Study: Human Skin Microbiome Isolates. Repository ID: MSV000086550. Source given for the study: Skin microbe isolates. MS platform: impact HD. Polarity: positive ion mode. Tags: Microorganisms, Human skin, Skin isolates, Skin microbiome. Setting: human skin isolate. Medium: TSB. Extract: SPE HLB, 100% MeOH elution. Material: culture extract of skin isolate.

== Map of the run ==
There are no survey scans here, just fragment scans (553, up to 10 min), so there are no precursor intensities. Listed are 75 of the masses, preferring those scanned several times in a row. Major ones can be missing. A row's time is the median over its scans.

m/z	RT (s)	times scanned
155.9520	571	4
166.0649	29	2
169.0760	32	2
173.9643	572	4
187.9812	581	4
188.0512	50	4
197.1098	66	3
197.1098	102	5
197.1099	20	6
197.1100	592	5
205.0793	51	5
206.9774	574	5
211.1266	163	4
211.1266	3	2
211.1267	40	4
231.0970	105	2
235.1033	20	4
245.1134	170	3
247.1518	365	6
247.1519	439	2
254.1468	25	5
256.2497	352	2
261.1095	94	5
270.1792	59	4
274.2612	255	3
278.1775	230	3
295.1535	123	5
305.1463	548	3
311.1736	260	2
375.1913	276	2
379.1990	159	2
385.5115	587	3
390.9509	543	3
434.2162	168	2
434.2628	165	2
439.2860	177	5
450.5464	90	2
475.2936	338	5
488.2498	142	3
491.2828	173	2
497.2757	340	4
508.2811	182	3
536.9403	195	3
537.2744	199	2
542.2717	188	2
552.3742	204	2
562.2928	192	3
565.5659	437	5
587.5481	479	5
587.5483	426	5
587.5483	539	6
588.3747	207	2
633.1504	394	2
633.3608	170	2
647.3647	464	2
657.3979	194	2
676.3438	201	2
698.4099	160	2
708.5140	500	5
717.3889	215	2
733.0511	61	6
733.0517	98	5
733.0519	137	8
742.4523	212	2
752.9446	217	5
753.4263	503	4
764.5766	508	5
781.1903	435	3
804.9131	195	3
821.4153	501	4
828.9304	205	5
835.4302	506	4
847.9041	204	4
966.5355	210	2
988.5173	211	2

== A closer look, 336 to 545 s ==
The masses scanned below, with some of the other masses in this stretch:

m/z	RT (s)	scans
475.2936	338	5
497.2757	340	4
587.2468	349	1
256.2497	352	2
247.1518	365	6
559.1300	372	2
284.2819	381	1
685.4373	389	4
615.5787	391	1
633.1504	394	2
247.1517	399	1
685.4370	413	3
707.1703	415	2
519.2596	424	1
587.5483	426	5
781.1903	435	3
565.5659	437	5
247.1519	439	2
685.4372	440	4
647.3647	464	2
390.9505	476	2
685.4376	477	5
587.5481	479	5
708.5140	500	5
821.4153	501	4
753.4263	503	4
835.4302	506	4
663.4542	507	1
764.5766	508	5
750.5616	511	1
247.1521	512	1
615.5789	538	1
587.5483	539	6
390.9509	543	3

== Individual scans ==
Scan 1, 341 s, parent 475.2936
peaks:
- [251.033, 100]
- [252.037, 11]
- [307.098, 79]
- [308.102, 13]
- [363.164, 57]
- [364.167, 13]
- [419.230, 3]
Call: Best ion formula, uncertain: C26H35N8O+. Another ion of the same compound would help confirm this. Much of the strong signal is not assigned to this ion.

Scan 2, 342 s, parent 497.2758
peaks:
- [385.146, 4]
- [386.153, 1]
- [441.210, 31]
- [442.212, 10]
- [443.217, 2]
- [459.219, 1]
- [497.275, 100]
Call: Best ion formula, uncertain: C26H34N8NaO+. This scan alone may not settle the call.

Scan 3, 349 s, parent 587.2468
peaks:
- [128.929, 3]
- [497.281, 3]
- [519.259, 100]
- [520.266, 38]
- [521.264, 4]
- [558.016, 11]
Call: Formula candidates: C29H40NaO11+ 0.19.

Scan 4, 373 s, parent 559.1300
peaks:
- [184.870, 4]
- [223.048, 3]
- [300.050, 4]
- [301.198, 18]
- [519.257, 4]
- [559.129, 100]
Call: Best ion formula, uncertain: C26H25ClN6NaO3S+. This scan alone may not settle the call.

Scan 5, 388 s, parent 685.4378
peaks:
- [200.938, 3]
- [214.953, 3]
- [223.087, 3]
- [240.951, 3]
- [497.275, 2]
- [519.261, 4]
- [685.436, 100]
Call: Best ion formula, uncertain: C42H63NaO4P+. This scan alone may not settle the call.

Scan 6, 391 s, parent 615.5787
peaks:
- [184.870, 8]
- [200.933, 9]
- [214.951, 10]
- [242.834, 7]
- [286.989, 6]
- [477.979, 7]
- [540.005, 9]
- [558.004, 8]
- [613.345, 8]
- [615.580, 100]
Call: Reads as inorganic or metal-containing ion.

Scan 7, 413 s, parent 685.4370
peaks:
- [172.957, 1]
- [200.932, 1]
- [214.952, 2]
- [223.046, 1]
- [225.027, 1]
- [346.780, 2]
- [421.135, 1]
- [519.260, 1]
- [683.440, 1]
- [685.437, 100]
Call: The ion is C42H63NaO4P+. Another ion of the same compound would help confirm this.

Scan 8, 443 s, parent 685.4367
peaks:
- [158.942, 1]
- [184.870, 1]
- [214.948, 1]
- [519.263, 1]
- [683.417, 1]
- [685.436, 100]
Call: Best ion formula, uncertain: C37H67O7P2+. This scan alone may not settle the call.

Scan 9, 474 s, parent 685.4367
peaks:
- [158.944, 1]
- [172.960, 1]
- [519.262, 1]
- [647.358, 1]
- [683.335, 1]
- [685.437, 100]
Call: The ion is C42H63NaO4P+. Another ion of the same compound would help confirm this.

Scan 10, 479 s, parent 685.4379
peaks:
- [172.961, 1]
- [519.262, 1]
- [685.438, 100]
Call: The ion is C42H63NaO4P+. Another ion of the same compound would help confirm this.

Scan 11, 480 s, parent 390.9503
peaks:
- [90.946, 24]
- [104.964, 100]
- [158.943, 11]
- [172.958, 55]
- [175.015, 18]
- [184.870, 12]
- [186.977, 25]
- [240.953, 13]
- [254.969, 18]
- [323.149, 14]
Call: Reads as inorganic or metal-containing ion.

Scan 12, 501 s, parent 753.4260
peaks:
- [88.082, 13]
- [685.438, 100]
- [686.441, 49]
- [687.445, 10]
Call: Formula candidates: C40H67O9P2+ 0.15.

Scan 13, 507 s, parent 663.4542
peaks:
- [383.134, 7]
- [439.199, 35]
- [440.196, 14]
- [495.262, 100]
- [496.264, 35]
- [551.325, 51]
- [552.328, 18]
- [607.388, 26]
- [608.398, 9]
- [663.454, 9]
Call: The ion is C42H64O4P+. This scan alone may not settle the call.

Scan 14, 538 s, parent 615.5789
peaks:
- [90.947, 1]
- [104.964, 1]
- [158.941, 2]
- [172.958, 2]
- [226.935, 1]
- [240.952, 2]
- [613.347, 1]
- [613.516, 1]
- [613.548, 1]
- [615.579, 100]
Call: Reads as inorganic or metal-containing ion.

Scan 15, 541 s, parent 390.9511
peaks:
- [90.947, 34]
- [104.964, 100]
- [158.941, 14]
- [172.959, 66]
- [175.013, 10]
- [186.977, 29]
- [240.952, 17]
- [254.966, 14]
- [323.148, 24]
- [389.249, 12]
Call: Reads as inorganic or metal-containing ion.

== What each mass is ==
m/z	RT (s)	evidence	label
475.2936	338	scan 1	tentatively C26H35N8O+ (the spectrum may be mixed)
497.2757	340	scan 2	tentatively C26H34N8NaO+
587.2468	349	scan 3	unassigned
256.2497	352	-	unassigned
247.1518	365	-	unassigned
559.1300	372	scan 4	tentatively C26H25ClN6NaO3S+
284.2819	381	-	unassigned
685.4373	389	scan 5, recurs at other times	tentatively C42H63NaO4P+ (perhaps background, or a peak's tail)
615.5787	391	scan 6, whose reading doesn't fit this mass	unassigned
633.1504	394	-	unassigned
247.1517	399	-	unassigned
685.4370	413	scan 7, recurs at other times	probably C42H63NaO4P+ (perhaps background, or a peak's tail)
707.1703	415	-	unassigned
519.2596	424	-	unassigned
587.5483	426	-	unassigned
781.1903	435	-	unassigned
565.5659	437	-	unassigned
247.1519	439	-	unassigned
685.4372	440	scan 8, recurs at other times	tentatively C37H67O7P2+ (perhaps background, or a peak's tail)
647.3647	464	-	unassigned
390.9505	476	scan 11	probably an inorganic or metal-containing ion
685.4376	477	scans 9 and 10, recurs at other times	probably C42H63NaO4P+ (perhaps background, or a peak's tail)
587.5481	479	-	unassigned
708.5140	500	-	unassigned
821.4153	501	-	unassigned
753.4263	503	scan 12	unassigned
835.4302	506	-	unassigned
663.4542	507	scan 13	probably C42H64O4P+
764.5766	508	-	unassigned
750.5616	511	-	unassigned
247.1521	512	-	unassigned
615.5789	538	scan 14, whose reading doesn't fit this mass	unassigned
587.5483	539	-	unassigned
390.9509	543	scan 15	probably an inorganic or metal-containing ion